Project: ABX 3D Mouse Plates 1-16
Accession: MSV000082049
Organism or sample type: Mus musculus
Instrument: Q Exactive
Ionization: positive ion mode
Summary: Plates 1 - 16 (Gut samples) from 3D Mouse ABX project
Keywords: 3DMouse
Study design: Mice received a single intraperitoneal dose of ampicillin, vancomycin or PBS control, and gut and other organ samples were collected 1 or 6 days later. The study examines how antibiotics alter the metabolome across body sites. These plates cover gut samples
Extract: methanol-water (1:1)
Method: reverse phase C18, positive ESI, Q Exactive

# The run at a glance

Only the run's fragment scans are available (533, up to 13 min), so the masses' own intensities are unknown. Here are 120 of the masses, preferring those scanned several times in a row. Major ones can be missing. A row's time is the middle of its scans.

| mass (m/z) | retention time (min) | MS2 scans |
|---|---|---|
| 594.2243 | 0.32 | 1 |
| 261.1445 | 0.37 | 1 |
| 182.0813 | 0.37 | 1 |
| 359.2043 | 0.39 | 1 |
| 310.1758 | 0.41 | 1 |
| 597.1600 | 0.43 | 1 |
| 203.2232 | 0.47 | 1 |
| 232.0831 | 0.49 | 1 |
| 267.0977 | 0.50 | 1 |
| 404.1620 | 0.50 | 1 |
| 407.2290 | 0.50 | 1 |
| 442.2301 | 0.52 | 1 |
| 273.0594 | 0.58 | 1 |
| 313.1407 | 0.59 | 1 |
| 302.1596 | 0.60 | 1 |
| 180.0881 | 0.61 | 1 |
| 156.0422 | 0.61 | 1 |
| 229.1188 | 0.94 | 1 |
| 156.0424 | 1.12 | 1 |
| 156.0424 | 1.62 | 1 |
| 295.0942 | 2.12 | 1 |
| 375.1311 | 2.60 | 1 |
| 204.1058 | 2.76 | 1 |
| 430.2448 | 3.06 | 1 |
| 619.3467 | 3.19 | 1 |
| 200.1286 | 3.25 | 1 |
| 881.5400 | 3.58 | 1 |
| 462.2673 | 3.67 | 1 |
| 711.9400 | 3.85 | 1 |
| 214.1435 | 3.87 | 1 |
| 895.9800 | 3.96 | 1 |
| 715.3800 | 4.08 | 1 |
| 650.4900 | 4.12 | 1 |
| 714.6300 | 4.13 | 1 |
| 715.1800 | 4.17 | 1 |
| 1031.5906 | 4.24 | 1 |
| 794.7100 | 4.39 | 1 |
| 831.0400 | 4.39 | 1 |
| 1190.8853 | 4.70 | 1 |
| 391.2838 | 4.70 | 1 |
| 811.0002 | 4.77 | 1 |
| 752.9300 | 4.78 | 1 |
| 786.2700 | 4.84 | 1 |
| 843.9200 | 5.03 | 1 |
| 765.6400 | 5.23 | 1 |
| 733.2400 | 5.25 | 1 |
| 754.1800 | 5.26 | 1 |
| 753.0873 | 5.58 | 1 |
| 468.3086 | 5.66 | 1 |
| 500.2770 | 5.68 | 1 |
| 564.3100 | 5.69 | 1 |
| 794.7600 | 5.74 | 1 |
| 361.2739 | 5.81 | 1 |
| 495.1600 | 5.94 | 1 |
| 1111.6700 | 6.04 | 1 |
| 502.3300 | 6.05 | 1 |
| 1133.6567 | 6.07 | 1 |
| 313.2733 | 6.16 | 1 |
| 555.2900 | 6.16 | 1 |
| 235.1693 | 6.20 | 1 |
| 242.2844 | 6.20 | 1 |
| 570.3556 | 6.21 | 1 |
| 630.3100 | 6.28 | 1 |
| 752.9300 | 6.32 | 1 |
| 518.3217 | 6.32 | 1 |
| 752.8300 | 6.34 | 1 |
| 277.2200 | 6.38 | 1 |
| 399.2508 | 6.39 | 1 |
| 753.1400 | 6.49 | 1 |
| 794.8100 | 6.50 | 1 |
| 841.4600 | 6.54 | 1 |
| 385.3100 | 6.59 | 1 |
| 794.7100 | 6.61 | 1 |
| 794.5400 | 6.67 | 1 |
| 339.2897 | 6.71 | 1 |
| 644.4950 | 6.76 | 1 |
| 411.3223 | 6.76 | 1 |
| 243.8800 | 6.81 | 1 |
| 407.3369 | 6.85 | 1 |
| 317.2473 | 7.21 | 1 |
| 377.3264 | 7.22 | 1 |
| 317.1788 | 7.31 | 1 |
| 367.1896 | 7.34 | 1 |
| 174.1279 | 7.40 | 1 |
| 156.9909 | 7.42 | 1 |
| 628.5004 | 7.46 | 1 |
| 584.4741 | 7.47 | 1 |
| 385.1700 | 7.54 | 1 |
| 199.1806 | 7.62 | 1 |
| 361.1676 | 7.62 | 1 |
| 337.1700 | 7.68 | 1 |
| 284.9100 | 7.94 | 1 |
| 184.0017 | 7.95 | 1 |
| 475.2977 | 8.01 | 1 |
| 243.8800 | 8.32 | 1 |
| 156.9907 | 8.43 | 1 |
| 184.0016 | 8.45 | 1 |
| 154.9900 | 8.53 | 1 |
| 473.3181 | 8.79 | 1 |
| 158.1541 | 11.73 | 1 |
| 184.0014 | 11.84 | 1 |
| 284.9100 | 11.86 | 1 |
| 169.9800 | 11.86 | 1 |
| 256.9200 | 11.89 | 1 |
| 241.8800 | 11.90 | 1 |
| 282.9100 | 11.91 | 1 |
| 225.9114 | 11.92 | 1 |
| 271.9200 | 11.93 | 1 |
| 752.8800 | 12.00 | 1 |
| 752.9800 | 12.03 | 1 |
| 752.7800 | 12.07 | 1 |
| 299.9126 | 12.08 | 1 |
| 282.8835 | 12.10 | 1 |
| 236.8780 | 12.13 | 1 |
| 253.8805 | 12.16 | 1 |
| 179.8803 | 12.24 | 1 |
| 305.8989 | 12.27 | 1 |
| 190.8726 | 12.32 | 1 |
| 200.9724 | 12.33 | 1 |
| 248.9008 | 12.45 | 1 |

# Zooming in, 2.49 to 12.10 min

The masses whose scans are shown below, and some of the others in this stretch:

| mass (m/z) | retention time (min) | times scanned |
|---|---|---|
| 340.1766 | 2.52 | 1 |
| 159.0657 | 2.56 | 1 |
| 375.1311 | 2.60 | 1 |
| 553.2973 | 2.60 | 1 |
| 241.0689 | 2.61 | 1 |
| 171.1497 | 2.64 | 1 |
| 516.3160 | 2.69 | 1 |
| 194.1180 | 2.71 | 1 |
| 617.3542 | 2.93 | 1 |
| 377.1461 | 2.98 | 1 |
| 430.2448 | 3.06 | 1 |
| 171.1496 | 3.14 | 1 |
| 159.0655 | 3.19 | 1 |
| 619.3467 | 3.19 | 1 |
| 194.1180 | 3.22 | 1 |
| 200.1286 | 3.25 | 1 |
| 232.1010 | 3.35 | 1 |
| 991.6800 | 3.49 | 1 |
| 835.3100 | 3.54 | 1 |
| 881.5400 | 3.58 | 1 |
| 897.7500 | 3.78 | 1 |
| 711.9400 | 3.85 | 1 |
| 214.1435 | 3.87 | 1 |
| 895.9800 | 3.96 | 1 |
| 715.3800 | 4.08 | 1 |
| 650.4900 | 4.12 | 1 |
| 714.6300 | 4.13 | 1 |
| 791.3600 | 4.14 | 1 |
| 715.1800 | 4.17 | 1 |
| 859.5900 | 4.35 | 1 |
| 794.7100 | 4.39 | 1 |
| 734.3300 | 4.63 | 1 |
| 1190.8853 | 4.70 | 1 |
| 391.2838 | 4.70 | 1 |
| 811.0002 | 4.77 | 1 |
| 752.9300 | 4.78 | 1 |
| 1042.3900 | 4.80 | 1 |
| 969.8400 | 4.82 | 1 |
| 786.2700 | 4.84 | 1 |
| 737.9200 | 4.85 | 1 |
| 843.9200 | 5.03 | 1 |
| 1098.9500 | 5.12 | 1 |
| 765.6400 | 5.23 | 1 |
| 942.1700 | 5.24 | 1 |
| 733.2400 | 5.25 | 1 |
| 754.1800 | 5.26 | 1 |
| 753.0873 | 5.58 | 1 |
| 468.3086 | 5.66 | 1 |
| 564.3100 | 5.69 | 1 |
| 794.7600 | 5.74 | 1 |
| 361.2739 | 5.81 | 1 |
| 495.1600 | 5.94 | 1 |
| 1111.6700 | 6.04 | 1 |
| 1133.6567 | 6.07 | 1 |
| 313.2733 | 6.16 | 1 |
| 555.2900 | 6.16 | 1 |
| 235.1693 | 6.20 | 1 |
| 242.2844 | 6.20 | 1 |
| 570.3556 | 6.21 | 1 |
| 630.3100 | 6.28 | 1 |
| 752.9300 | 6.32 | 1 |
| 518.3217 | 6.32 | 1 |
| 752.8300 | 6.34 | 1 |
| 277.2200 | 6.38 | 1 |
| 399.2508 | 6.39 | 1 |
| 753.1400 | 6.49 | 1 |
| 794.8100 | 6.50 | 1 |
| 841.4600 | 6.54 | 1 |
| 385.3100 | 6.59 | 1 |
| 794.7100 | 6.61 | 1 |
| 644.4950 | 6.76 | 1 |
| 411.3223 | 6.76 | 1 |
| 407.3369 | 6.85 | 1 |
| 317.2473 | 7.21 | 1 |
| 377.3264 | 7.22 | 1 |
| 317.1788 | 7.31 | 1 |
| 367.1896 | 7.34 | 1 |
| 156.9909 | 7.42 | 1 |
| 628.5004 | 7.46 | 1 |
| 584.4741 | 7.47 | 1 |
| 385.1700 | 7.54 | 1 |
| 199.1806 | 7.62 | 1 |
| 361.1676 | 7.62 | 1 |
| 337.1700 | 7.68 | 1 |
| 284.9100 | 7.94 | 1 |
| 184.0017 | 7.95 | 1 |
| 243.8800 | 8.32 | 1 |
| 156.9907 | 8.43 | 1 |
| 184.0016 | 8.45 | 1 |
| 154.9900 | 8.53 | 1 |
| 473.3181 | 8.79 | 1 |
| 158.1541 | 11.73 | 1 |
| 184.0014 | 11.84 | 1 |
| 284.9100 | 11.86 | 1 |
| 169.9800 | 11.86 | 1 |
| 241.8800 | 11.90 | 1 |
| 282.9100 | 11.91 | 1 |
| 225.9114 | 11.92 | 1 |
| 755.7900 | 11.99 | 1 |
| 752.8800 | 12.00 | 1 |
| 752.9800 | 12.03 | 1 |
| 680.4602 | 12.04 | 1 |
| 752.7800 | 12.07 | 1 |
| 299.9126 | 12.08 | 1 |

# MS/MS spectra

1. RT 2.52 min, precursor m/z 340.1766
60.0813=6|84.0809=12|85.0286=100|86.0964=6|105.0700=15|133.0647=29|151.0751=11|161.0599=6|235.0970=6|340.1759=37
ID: Best ion formula, uncertain: C17H26NO6+. Estimated probability 0.57.
Assigned peaks: 60.0813 C3H10N+; 84.0809 C5H10N+; 85.0286 C4H5O2+; 86.0964 C5H12N+; 105.0700 C8H9+; 133.0647 C9H9O+; 151.0751 C9H11O2+; 161.0599 C10H9O2+; 235.0970 C13H15O4+; 340.1759 C17H26NO6+ (precursor)

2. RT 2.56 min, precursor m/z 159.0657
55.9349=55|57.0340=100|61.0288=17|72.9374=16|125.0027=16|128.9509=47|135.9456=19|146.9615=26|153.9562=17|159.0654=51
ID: Best ion formula, uncertain: C7H11O4+. May be an in-source fragment.

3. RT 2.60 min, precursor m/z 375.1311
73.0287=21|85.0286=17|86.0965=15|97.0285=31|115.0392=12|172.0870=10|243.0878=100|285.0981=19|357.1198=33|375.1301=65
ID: C17H19N4O6+; most likely C17H18N4O6 as [M+H]+. No structure assigned. Estimated probability 0.99. Likely class: Pteridines and derivatives.
Assigned peaks: 73.0287 C3H5O2+; 85.0286 C4H5O2+; 86.0965 C5H12N+; 97.0285 C5H5O2+; 115.0392 C5H7O3+; 172.0870 C10H10N3+; 243.0878 C12H11N4O2+; 285.0981 C14H13N4O3+ (loss of C3H6O3); 357.1198 C17H17N4O5+ (loss of H2O); 375.1301 C17H19N4O6+ (precursor)

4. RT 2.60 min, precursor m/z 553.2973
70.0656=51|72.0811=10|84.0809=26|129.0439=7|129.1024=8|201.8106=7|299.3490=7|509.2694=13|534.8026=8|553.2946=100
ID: Fragments with one fitting formula: 129.1024 C6H13N2O+, 84.0809 C5H10N+, 72.0811 C4H10N+, 70.0656 C4H8N+. Commonly read as 84.0809 (lysine or pipecolate immonium), 70.0656 (proline immonium), though other structures fit. Candidate ion formulas, none certain: C24H45N2O12+, score 0.29. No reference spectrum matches.

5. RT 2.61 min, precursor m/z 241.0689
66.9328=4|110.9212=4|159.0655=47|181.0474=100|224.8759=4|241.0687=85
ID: Tentatively triacetin, CC(=O)OCC(COC(C)=O)OC(C)=O (C9H14O6, [M+Na]+). Estimated probability 0.66.
Candidates for C9H14O6 [M+Na]+, with the chance of each: triacetin, CC(=O)OCC(COC(C)=O)OC(C)=O (0.66); dimethyl 3-acetyloxypentanedioate, COC(=O)CC(CC(=O)OC)OC(C)=O (0.04); not listed (0.30)
Assigned peaks: 159.0655 C7H11O4+ (loss of C2H3NaO2); 181.0474 C7H10NaO4+ (loss of C2H4O2); 241.0687 C9H14NaO6+ (precursor)

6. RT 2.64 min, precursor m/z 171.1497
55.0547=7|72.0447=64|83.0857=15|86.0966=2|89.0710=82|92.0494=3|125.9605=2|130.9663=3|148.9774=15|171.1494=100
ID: C9H19N2O+; most likely C9H18N2O as [M+H]+. No structure assigned. Estimated probability 0.90.
Candidates for C9H18N2O [M+H]+, with the chance of each: 3-Cyclohexyl-1,1-dimethylurea, CN(C)C(=O)NC1CCCCC1 (0.28); not listed (0.72)
Assigned peaks: 55.0547 C4H7+; 72.0447 C3H6NO+ (loss of C6H13N); 83.0857 C6H11+ (loss of C3H8N2O); 89.0710 C3H9N2O+ (loss of C6H10); 171.1494 C9H19N2O+ (precursor)

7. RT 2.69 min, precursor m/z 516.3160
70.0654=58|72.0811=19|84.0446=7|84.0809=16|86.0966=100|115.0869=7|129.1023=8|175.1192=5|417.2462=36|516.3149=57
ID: Best ion formula, uncertain: C22H42N7O7+. A better scan would help confirm this. Estimated probability 0.69.
Assigned peaks: 70.0654 C4H8N+; 72.0811 C4H10N+; 84.0446 C4H6NO+; 84.0809 C5H10N+; 86.0966 C5H12N+; 115.0869 C5H11N2O+; 129.1023 C6H13N2O+; 175.1192 C6H15N4O2+; 417.2462 C17H33N6O6+ (loss of C5H9NO); 516.3149 C22H42N7O7+ (precursor)

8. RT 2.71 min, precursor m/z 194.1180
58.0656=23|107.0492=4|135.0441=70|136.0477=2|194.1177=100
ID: Tentatively (4-carboxyphenyl)methyl-trimethylazanium, C[N+](C)(C)Cc1ccc(C(=O)O)cc1 (C11H16NO2, [M]+). Estimated probability 0.58.
Candidates for C11H16NO2 [M]+, with the chance of each: (4-carboxyphenyl)methyl-trimethylazanium, C[N+](C)(C)Cc1ccc(C(=O)O)cc1 (0.58); (3-carboxyphenyl)methyl-trimethylazanium, C[N+](C)(C)Cc1cccc(C(=O)O)c1 (0.06); not listed (0.36)
Assigned peaks: 58.0656 C3H8N+; 107.0492 C7H7O+ (loss of C4H9NO); 135.0441 C8H7O2+ (loss of C3H9N); 194.1177 C11H16NO2+ (precursor)

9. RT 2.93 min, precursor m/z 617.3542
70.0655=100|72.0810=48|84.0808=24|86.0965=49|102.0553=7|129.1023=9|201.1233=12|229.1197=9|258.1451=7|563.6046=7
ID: Best ion formula, uncertain: C27H49N6O10+. This ion alone may not settle the call. Estimated probability 0.80.
Assigned peaks: 70.0655 C4H8N+; 72.0810 C4H10N+; 84.0808 C5H10N+; 86.0965 C5H12N+; 102.0553 C4H8NO2+; 129.1023 C6H13N2O+; 201.1233 C9H17N2O3+; 229.1197 C11H13N6+; 258.1451 C11H20N3O4+

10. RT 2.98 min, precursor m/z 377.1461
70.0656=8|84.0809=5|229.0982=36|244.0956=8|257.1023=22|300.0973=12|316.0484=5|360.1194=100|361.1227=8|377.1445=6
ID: Likely Riboflavin, Cc1cc2nc3c(=O)[nH]c(=O)nc-3n(CC(O)C(O)C(O)CO)c2cc1C (C17H20N4O6, [M+H]+). Estimated probability 0.75. Likely class: Pteridines and derivatives. A better scan would help confirm this.
Candidates for C17H20N4O6 [M+H]+, with the chance of each: Riboflavin, Cc1cc2nc3c(=O)[nH]c(=O)nc-3n(CC(O)C(O)C(O)CO)c2cc1C (0.75); not listed (0.25)
Assigned peaks: 70.0656 C4H8N+; 84.0809 C5H10N+; 229.0982 C13H13N2O2+; 300.0973 C15H14N3O4+ (loss of C2H7NO2); 360.1194 C17H18N3O6+ (loss of NH3); 377.1445 C17H21N4O6+ (precursor)

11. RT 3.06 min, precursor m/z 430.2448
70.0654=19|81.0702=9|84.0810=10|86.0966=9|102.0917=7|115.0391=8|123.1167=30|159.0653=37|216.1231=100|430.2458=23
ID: Likely COC(=O)CCC(=O)OCCN1C(C)(C)CC(OC(=O)CCC(=O)OC)CC1(C)C (C21H35NO8, [M+H]+). Estimated probability 0.76. Likely class: Carboxylic acids and derivatives.
Candidates for C21H35NO8 [M+H]+, with the chance of each: COC(=O)CCC(=O)OCCN1C(C)(C)CC(OC(=O)CCC(=O)OC)CC1(C)C (0.76); not listed (0.24)
Assigned peaks: 70.0654 C4H8N+; 81.0702 C6H9+; 84.0810 C5H10N+ tetrahydropyridinium (piperidine type); 86.0966 C5H12N+; 102.0917 C5H12NO+; 115.0391 C5H7O3+; 123.1167 C9H15+; 159.0653 C7H11O4+; 216.1231 C10H18NO4+; 430.2458 C21H36NO8+ (precursor)

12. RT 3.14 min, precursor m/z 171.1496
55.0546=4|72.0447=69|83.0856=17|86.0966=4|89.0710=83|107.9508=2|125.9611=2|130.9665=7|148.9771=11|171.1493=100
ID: C9H19N2O+; most likely C9H18N2O as [M+H]+. No structure assigned. Estimated probability 0.90.
Candidates for C9H18N2O [M+H]+, with the chance of each: 3-Cyclohexyl-1,1-dimethylurea, CN(C)C(=O)NC1CCCCC1 (0.28); not listed (0.72)
Assigned peaks: 55.0546 C4H7+; 72.0447 C3H6NO+ (loss of C6H13N); 83.0856 C6H11+ (loss of C3H8N2O); 86.0966 C5H12N+ (loss of C4H7NO); 89.0710 C3H9N2O+ (loss of C6H10); 171.1493 C9H19N2O+ (precursor)

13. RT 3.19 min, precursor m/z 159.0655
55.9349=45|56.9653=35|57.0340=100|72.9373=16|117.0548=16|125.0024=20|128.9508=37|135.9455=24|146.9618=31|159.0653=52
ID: Best ion formula, uncertain: C7H11O4+.

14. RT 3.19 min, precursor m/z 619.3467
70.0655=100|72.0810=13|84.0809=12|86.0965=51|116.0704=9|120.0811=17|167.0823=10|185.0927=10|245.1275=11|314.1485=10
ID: C30H47N6O8+; most likely C30H46N6O8 as [M+H]+. No structure assigned. Estimated probability 0.70.
Candidates for C30H46N6O8 [M+H]+, with the chance of each: CC(C)CC(NC(=O)C(CO)NC(=O)C1CCCN1C(=O)C(N)Cc1ccccc1)C(=O)NC(C(=O)NCC(=O)O)C(C)C (in silico) (0.10); CCC(C)C(NC(=O)C(CO)NC(=O)C1CCCN1C(=O)C(N)Cc1ccccc1)C(=O)NC(C(=O)NCC(=O)O)C(C)C (in silico) (0.03); not listed (0.87)
Assigned peaks: 70.0655 C4H8N+; 72.0810 C4H10N+; 84.0809 C5H10N+; 86.0965 C5H12N+; 116.0704 C5H10NO2+; 120.0811 C8H10N+; 167.0823 C8H11N2O2+; 185.0927 C8H13N2O3+

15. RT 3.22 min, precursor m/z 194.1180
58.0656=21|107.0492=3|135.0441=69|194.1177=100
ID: Tentatively (4-carboxyphenyl)methyl-trimethylazanium, C[N+](C)(C)Cc1ccc(C(=O)O)cc1 (C11H16NO2, [M]+). Estimated probability 0.58.
Candidates for C11H16NO2 [M]+, with the chance of each: (4-carboxyphenyl)methyl-trimethylazanium, C[N+](C)(C)Cc1ccc(C(=O)O)cc1 (0.58); (3-carboxyphenyl)methyl-trimethylazanium, C[N+](C)(C)Cc1cccc(C(=O)O)c1 (0.06); not listed (0.36)
Assigned peaks: 58.0656 C3H8N+; 107.0492 C7H7O+ (loss of C4H9NO); 135.0441 C8H7O2+ (loss of C3H9N); 194.1177 C11H16NO2+ (precursor)

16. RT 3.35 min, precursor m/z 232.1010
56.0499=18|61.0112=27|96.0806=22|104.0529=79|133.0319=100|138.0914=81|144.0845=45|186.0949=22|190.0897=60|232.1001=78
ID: C10H18NO3S+; most likely C10H17NO3S as [M+H]+. No structure assigned. Estimated probability 0.70. Likely class: Carboxylic acids and derivatives.
Candidates for C10H17NO3S [M+H]+, with the chance of each: CSCCC(NC(C)=CC(C)=O)C(=O)O (in silico) (0.19); not listed (0.81)
Assigned peaks: 56.0499 C3H6N+; 61.0112 C2H5S+; 96.0806 C6H10N+; 104.0529 C4H10NS+; 133.0319 C5H9O2S+ (loss of C5H9NO); 138.0914 C8H12NO+ (loss of C2H6O2S); 144.0845 C7H14NS+ (loss of C3H4O3); 186.0949 C9H16NOS+ (loss of CH2O2); 190.0897 C8H16NO2S+ (loss of C2H2O); 232.1001 C10H18NO3S+ (precursor)

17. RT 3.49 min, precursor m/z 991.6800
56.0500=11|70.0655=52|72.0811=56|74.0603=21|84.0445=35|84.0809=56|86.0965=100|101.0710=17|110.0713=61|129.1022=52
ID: Fragments with one fitting formula: 129.1022 C6H13N2O+, 110.0713 C5H8N3+, 101.0710 C4H9N2O+, 86.0965 C5H12N+, 84.0809 C5H10N+, 84.0445 C4H6NO+, 74.0603 C3H8NO+, 72.0811 C4H10N+, 70.0655 C4H8N+, 56.0500 C3H6N+. Commonly read as 110.0713 (histidine immonium), 86.0965 (leucine or isoleucine immonium), 84.0809 (lysine or pipecolate immonium), though other structures fit. Formula: undetermined. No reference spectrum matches.

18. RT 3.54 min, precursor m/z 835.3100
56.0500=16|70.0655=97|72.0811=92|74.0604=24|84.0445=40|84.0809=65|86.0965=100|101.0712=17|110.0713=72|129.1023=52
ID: Fragments with one fitting formula: 129.1023 C6H13N2O+, 110.0713 C5H8N3+, 101.0712 C4H9N2O+, 86.0965 C5H12N+, 84.0809 C5H10N+, 84.0445 C4H6NO+, 74.0604 C3H8NO+, 72.0811 C4H10N+, 70.0655 C4H8N+, 56.0500 C3H6N+. Commonly read as 110.0713 (histidine immonium), 86.0965 (leucine or isoleucine immonium), 84.0809 (lysine or pipecolate immonium), though other structures fit. Formula: undetermined. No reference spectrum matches.

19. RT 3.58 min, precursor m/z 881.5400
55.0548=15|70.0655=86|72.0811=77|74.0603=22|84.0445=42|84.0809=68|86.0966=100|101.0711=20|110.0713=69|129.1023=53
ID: Fragments with one fitting formula: 129.1023 C6H13N2O+, 110.0713 C5H8N3+, 101.0711 C4H9N2O+, 86.0966 C5H12N+, 84.0809 C5H10N+, 84.0445 C4H6NO+, 74.0603 C3H8NO+, 72.0811 C4H10N+, 70.0655 C4H8N+, 55.0548 C4H7+. Commonly read as 110.0713 (histidine immonium), 86.0966 (leucine or isoleucine immonium), 84.0809 (lysine or pipecolate immonium), though other structures fit. Formula: undetermined. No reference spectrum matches.

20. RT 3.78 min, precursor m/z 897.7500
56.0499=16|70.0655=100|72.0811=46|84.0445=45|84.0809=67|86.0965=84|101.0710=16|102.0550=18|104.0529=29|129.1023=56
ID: Fragments with one fitting formula: 129.1023 C6H13N2O+, 102.0550 C4H8NO2+, 101.0710 C4H9N2O+, 86.0965 C5H12N+, 84.0809 C5H10N+, 84.0445 C4H6NO+, 72.0811 C4H10N+, 70.0655 C4H8N+, 56.0499 C3H6N+. Commonly read as 86.0965 (leucine or isoleucine immonium), 84.0809 (lysine or pipecolate immonium), 84.0445 (glutamate or glutamine fragment), though other structures fit. Formula: undetermined. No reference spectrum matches.

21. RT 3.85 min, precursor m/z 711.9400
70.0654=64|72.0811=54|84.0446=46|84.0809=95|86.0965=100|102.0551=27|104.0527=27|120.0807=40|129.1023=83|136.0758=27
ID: Fragments with one fitting formula: 136.0758 C8H10NO+, 129.1023 C6H13N2O+, 120.0807 C8H10N+, 102.0551 C4H8NO2+, 86.0965 C5H12N+, 84.0809 C5H10N+, 84.0446 C4H6NO+, 72.0811 C4H10N+, 70.0654 C4H8N+. Commonly read as 136.0758 (tyrosine immonium), 120.0807 (phenylalanine immonium), 86.0965 (leucine or isoleucine immonium), though other structures fit. Formula: undetermined. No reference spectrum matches.

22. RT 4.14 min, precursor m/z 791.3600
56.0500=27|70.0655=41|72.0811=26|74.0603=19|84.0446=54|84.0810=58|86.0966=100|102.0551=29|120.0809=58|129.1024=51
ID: Fragments with one fitting formula: 129.1024 C6H13N2O+, 120.0809 C8H10N+, 102.0551 C4H8NO2+, 86.0966 C5H12N+, 84.0810 C5H10N+, 84.0446 C4H6NO+, 74.0603 C3H8NO+, 72.0811 C4H10N+, 70.0655 C4H8N+, 56.0500 C3H6N+. Commonly read as 120.0809 (phenylalanine immonium), 86.0966 (leucine or isoleucine immonium), 84.0810 (lysine or pipecolate immonium), though other structures fit. Formula: undetermined. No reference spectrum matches.

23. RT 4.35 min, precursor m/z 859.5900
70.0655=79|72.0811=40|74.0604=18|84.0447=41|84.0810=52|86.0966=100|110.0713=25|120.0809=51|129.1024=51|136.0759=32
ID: Fragments with one fitting formula: 136.0759 C8H10NO+, 129.1024 C6H13N2O+, 120.0809 C8H10N+, 110.0713 C5H8N3+, 86.0966 C5H12N+, 84.0810 C5H10N+, 84.0447 C4H6NO+, 74.0604 C3H8NO+, 72.0811 C4H10N+, 70.0655 C4H8N+. Commonly read as 136.0759 (tyrosine immonium), 120.0809 (phenylalanine immonium), 110.0713 (histidine immonium), though other structures fit. Formula: undetermined. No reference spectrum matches.

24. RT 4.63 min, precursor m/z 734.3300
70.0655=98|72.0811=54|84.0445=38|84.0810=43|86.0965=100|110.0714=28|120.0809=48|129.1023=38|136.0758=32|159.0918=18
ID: Fragments with one fitting formula: 159.0918 C10H11N2+, 136.0758 C8H10NO+, 129.1023 C6H13N2O+, 120.0809 C8H10N+, 110.0714 C5H8N3+, 86.0965 C5H12N+, 84.0810 C5H10N+, 84.0445 C4H6NO+, 72.0811 C4H10N+, 70.0655 C4H8N+. Commonly read as 159.0918 (tryptophan immonium), 136.0758 (tyrosine immonium), 120.0809 (phenylalanine immonium), though other structures fit. Candidate ion formulas, none certain: C27H52N5O18+, score 0.09. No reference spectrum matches.

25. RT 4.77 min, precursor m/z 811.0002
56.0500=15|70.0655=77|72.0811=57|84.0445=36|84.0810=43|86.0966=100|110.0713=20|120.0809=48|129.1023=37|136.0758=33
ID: Fragments with one fitting formula: 136.0758 C8H10NO+, 129.1023 C6H13N2O+, 120.0809 C8H10N+, 110.0713 C5H8N3+, 86.0966 C5H12N+, 84.0810 C5H10N+, 84.0445 C4H6NO+, 72.0811 C4H10N+, 70.0655 C4H8N+, 56.0500 C3H6N+. Commonly read as 136.0758 (tyrosine immonium), 120.0809 (phenylalanine immonium), 110.0713 (histidine immonium), though other structures fit. Formula: undetermined. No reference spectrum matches.

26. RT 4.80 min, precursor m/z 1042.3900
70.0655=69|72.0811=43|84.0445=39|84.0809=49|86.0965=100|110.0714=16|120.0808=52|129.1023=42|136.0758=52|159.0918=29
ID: Fragments with one fitting formula: 159.0918 C10H11N2+, 136.0758 C8H10NO+, 129.1023 C6H13N2O+, 120.0808 C8H10N+, 110.0714 C5H8N3+, 86.0965 C5H12N+, 84.0809 C5H10N+, 84.0445 C4H6NO+, 72.0811 C4H10N+, 70.0655 C4H8N+. Commonly read as 159.0918 (tryptophan immonium), 136.0758 (tyrosine immonium), 120.0808 (phenylalanine immonium), though other structures fit. Formula: undetermined. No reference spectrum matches.

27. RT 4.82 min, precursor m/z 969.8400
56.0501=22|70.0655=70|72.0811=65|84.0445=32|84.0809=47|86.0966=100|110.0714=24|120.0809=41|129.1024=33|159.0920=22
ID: Fragments with one fitting formula: 159.0920 C10H11N2+, 129.1024 C6H13N2O+, 120.0809 C8H10N+, 110.0714 C5H8N3+, 86.0966 C5H12N+, 84.0809 C5H10N+, 84.0445 C4H6NO+, 72.0811 C4H10N+, 70.0655 C4H8N+, 56.0501 C3H6N+. Commonly read as 159.0920 (tryptophan immonium), 120.0809 (phenylalanine immonium), 110.0714 (histidine immonium), though other structures fit. Formula: undetermined. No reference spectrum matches.

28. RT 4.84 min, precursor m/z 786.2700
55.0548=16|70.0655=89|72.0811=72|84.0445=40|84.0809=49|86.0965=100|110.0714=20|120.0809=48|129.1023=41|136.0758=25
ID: Fragments with one fitting formula: 136.0758 C8H10NO+, 129.1023 C6H13N2O+, 120.0809 C8H10N+, 110.0714 C5H8N3+, 86.0965 C5H12N+, 84.0809 C5H10N+, 84.0445 C4H6NO+, 72.0811 C4H10N+, 70.0655 C4H8N+, 55.0548 C4H7+. Commonly read as 136.0758 (tyrosine immonium), 120.0809 (phenylalanine immonium), 110.0714 (histidine immonium), though other structures fit. Formula: undetermined. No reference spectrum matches.

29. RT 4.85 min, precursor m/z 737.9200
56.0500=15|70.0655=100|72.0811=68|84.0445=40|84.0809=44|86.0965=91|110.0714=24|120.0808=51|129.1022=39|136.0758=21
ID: Fragments with one fitting formula: 136.0758 C8H10NO+, 129.1022 C6H13N2O+, 120.0808 C8H10N+, 110.0714 C5H8N3+, 86.0965 C5H12N+, 84.0809 C5H10N+, 84.0445 C4H6NO+, 72.0811 C4H10N+, 70.0655 C4H8N+, 56.0500 C3H6N+. Commonly read as 136.0758 (tyrosine immonium), 120.0808 (phenylalanine immonium), 110.0714 (histidine immonium), though other structures fit. Formula: undetermined. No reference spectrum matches.

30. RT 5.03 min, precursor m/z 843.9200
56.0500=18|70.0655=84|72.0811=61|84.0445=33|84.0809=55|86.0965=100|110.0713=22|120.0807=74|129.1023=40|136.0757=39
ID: Fragments with one fitting formula: 136.0757 C8H10NO+, 129.1023 C6H13N2O+, 120.0807 C8H10N+, 110.0713 C5H8N3+, 86.0965 C5H12N+, 84.0809 C5H10N+, 84.0445 C4H6NO+, 72.0811 C4H10N+, 70.0655 C4H8N+, 56.0500 C3H6N+. Commonly read as 136.0757 (tyrosine immonium), 120.0807 (phenylalanine immonium), 110.0713 (histidine immonium), though other structures fit. Formula: undetermined. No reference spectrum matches.

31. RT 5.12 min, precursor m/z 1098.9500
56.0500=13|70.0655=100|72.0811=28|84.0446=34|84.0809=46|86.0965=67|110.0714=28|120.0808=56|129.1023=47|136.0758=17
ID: Fragments with one fitting formula: 136.0758 C8H10NO+, 129.1023 C6H13N2O+, 120.0808 C8H10N+, 110.0714 C5H8N3+, 86.0965 C5H12N+, 84.0809 C5H10N+, 84.0446 C4H6NO+, 72.0811 C4H10N+, 70.0655 C4H8N+, 56.0500 C3H6N+. Commonly read as 136.0758 (tyrosine immonium), 120.0808 (phenylalanine immonium), 110.0714 (histidine immonium), though other structures fit. Formula: undetermined. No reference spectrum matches.

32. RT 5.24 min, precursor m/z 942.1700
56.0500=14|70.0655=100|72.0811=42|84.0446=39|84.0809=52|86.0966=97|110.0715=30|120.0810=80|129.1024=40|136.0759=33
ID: Fragments with one fitting formula: 136.0759 C8H10NO+, 129.1024 C6H13N2O+, 120.0810 C8H10N+, 110.0715 C5H8N3+, 86.0966 C5H12N+, 84.0809 C5H10N+, 84.0446 C4H6NO+, 72.0811 C4H10N+, 70.0655 C4H8N+, 56.0500 C3H6N+. Commonly read as 136.0759 (tyrosine immonium), 120.0810 (phenylalanine immonium), 110.0715 (histidine immonium), though other structures fit. Formula: undetermined. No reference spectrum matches.

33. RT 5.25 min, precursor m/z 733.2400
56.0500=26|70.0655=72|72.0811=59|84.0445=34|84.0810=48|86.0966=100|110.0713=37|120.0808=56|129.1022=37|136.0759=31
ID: Fragments with one fitting formula: 136.0759 C8H10NO+, 120.0808 C8H10N+, 110.0713 C5H8N3+, 86.0966 C5H12N+, 84.0810 C5H10N+, 84.0445 C4H6NO+, 72.0811 C4H10N+, 70.0655 C4H8N+, 56.0500 C3H6N+. Commonly read as 136.0759 (tyrosine immonium), 120.0808 (phenylalanine immonium), 110.0713 (histidine immonium), though other structures fit. Candidate ion formulas, none certain: C41H37N2O11+, score 0.12. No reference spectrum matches.

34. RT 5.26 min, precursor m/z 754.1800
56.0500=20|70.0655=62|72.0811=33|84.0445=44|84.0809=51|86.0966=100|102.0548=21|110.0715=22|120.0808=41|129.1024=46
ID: Fragments with one fitting formula: 129.1024 C6H13N2O+, 120.0808 C8H10N+, 110.0715 C5H8N3+, 102.0548 C4H8NO2+, 86.0966 C5H12N+, 84.0809 C5H10N+, 84.0445 C4H6NO+, 72.0811 C4H10N+, 70.0655 C4H8N+, 56.0500 C3H6N+. Commonly read as 120.0808 (phenylalanine immonium), 110.0715 (histidine immonium), 86.0966 (leucine or isoleucine immonium), though other structures fit. Formula: undetermined. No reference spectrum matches.

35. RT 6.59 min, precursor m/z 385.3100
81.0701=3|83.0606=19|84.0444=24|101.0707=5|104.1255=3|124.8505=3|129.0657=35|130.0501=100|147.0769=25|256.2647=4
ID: Best ion formula, uncertain: C26H41O2+. May be an in-source fragment. Some main peaks are unassigned, so the spectrum may be mixed.

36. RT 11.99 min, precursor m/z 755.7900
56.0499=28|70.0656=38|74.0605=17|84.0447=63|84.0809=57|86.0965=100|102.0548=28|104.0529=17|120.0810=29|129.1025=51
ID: Fragments with one fitting formula: 129.1025 C6H13N2O+, 120.0810 C8H10N+, 102.0548 C4H8NO2+, 86.0965 C5H12N+, 84.0809 C5H10N+, 84.0447 C4H6NO+, 74.0605 C3H8NO+, 70.0656 C4H8N+, 56.0499 C3H6N+. Commonly read as 120.0810 (phenylalanine immonium), 86.0965 (leucine or isoleucine immonium), 84.0809 (lysine or pipecolate immonium), though other structures fit. Formula: undetermined. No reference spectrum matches.

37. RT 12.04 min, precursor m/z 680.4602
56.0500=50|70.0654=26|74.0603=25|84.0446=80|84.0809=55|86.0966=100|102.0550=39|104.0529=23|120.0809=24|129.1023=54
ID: Fragments with one fitting formula: 129.1023 C6H13N2O+, 120.0809 C8H10N+, 102.0550 C4H8NO2+, 86.0966 C5H12N+, 84.0809 C5H10N+, 84.0446 C4H6NO+, 74.0603 C3H8NO+, 70.0654 C4H8N+, 56.0500 C3H6N+. Commonly read as 120.0809 (phenylalanine immonium), 86.0966 (leucine or isoleucine immonium), 84.0809 (lysine or pipecolate immonium), though other structures fit. Formula: undetermined. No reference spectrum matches.

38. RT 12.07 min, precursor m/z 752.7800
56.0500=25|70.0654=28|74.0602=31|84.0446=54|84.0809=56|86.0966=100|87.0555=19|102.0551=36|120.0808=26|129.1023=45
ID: Fragments with one fitting formula: 129.1023 C6H13N2O+, 120.0808 C8H10N+, 102.0551 C4H8NO2+, 87.0555 C3H7N2O+, 86.0966 C5H12N+, 84.0809 C5H10N+, 84.0446 C4H6NO+, 74.0602 C3H8NO+, 70.0654 C4H8N+, 56.0500 C3H6N+. Commonly read as 120.0808 (phenylalanine immonium), 86.0966 (leucine or isoleucine immonium), 84.0809 (lysine or pipecolate immonium), though other structures fit. Formula: undetermined. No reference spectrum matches.

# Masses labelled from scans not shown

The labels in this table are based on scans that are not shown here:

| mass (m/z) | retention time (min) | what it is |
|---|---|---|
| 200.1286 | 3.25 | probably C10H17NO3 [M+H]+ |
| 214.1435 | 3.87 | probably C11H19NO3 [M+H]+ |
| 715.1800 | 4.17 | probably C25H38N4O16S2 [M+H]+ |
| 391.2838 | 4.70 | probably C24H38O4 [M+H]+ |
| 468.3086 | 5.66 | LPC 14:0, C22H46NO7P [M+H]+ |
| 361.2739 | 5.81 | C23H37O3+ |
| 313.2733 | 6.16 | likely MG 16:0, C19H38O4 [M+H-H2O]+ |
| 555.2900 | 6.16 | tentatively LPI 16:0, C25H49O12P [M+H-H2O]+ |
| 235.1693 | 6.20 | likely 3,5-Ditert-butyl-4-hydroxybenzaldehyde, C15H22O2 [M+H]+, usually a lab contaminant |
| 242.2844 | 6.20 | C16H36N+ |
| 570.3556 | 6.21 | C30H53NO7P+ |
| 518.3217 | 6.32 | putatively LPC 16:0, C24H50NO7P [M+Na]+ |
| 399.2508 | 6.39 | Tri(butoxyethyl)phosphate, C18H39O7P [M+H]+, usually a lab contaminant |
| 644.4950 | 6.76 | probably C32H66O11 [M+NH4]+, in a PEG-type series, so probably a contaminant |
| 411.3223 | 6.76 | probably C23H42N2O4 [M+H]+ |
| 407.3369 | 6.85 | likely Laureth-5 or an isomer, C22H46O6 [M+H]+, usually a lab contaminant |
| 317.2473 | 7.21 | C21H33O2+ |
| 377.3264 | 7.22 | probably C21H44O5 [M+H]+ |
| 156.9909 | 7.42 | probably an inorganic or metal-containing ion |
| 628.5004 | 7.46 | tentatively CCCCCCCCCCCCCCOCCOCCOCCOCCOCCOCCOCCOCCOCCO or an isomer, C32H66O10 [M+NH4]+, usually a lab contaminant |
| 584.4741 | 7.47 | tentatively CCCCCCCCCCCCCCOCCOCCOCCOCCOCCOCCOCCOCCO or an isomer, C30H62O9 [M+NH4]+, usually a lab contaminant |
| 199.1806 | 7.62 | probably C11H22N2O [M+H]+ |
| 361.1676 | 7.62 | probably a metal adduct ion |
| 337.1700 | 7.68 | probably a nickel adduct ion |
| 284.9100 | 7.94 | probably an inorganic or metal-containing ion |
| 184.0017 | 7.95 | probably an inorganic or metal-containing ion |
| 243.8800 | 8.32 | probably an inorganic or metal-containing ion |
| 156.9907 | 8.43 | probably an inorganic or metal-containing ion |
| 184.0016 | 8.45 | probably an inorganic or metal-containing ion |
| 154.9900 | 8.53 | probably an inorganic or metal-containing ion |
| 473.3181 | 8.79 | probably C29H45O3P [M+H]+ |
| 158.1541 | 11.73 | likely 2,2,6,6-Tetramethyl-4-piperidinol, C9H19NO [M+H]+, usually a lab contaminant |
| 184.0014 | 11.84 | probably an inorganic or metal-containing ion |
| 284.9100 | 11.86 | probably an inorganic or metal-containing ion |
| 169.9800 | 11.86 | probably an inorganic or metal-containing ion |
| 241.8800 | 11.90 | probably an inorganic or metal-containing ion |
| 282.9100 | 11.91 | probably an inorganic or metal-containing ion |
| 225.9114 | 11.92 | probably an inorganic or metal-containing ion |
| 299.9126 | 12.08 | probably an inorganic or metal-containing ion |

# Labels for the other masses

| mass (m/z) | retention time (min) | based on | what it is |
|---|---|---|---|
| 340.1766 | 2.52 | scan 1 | tentatively C17H26NO6+ |
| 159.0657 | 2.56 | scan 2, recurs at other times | tentatively C7H11O4+ (perhaps background, or a peak's tail) |
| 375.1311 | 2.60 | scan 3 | probably C17H18N4O6 [M+H]+ |
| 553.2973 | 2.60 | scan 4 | unlabelled |
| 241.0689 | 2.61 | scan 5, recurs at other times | tentatively triacetin, C9H14O6 [M+Na]+ (perhaps background, or a peak's tail) |
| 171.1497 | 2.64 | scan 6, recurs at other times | probably C9H18N2O [M+H]+ (perhaps background, or a peak's tail) |
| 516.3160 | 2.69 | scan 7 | tentatively C22H42N7O7+ |
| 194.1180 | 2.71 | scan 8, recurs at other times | tentatively (4-carboxyphenyl)methyl-trimethylazanium, C11H16NO2 [M]+, usually a lab contaminant (perhaps background, or a peak's tail) |
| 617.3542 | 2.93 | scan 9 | tentatively C27H49N6O10+ |
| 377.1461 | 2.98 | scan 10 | likely Riboflavin, C17H20N4O6 [M+H]+ |
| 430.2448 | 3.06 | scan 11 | likely COC(=O)CCC(=O)OCCN1C(C)(C)CC(OC(=O)CCC(=O)OC)CC1(C)C, C21H35NO8 [M+H]+, usually a lab contaminant |
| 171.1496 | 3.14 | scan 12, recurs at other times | probably C9H18N2O [M+H]+ (perhaps background, or a peak's tail) |
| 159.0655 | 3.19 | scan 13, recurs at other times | tentatively C7H11O4+ (perhaps background, or a peak's tail) |
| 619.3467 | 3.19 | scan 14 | probably C30H46N6O8 [M+H]+ |
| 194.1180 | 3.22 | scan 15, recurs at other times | tentatively (4-carboxyphenyl)methyl-trimethylazanium, C11H16NO2 [M]+, usually a lab contaminant (perhaps background, or a peak's tail) |
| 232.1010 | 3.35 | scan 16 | probably C10H17NO3S [M+H]+ |
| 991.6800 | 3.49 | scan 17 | unlabelled |
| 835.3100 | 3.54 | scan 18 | unlabelled |
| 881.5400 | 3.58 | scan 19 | unlabelled |
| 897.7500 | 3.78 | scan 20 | unlabelled |
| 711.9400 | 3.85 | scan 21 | unlabelled |
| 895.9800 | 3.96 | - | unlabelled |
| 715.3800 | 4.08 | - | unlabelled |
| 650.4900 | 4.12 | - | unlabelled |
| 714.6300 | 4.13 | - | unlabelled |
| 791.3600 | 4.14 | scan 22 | unlabelled |
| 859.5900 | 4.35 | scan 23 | unlabelled |
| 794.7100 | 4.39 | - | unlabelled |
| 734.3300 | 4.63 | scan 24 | unlabelled |
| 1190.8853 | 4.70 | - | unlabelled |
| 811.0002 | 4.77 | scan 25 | unlabelled |
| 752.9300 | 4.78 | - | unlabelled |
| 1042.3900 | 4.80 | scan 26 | unlabelled |
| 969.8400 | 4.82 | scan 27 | unlabelled |
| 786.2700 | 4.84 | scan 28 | unlabelled |
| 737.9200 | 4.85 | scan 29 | unlabelled |
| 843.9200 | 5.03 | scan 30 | unlabelled |
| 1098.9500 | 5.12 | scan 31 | unlabelled |
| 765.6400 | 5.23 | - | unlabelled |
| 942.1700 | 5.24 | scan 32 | unlabelled |
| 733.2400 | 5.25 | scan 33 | unlabelled |
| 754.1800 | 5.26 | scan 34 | unlabelled |
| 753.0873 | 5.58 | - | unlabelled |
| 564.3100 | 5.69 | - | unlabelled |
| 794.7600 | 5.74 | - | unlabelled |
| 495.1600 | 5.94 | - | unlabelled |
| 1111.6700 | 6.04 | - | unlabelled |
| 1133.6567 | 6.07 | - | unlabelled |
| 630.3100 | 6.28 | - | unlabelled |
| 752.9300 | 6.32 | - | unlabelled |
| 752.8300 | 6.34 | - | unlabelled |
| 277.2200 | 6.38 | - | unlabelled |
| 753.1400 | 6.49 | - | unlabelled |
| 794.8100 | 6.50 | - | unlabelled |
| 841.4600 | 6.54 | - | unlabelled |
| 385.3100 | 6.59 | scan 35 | tentatively C26H41O2+ (the spectrum may be mixed) |
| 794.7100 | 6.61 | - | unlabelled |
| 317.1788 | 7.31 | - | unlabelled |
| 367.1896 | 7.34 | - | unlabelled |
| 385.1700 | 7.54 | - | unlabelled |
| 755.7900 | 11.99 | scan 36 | unlabelled |
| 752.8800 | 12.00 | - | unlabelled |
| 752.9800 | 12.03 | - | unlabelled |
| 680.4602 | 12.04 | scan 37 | unlabelled |
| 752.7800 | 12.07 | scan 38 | unlabelled |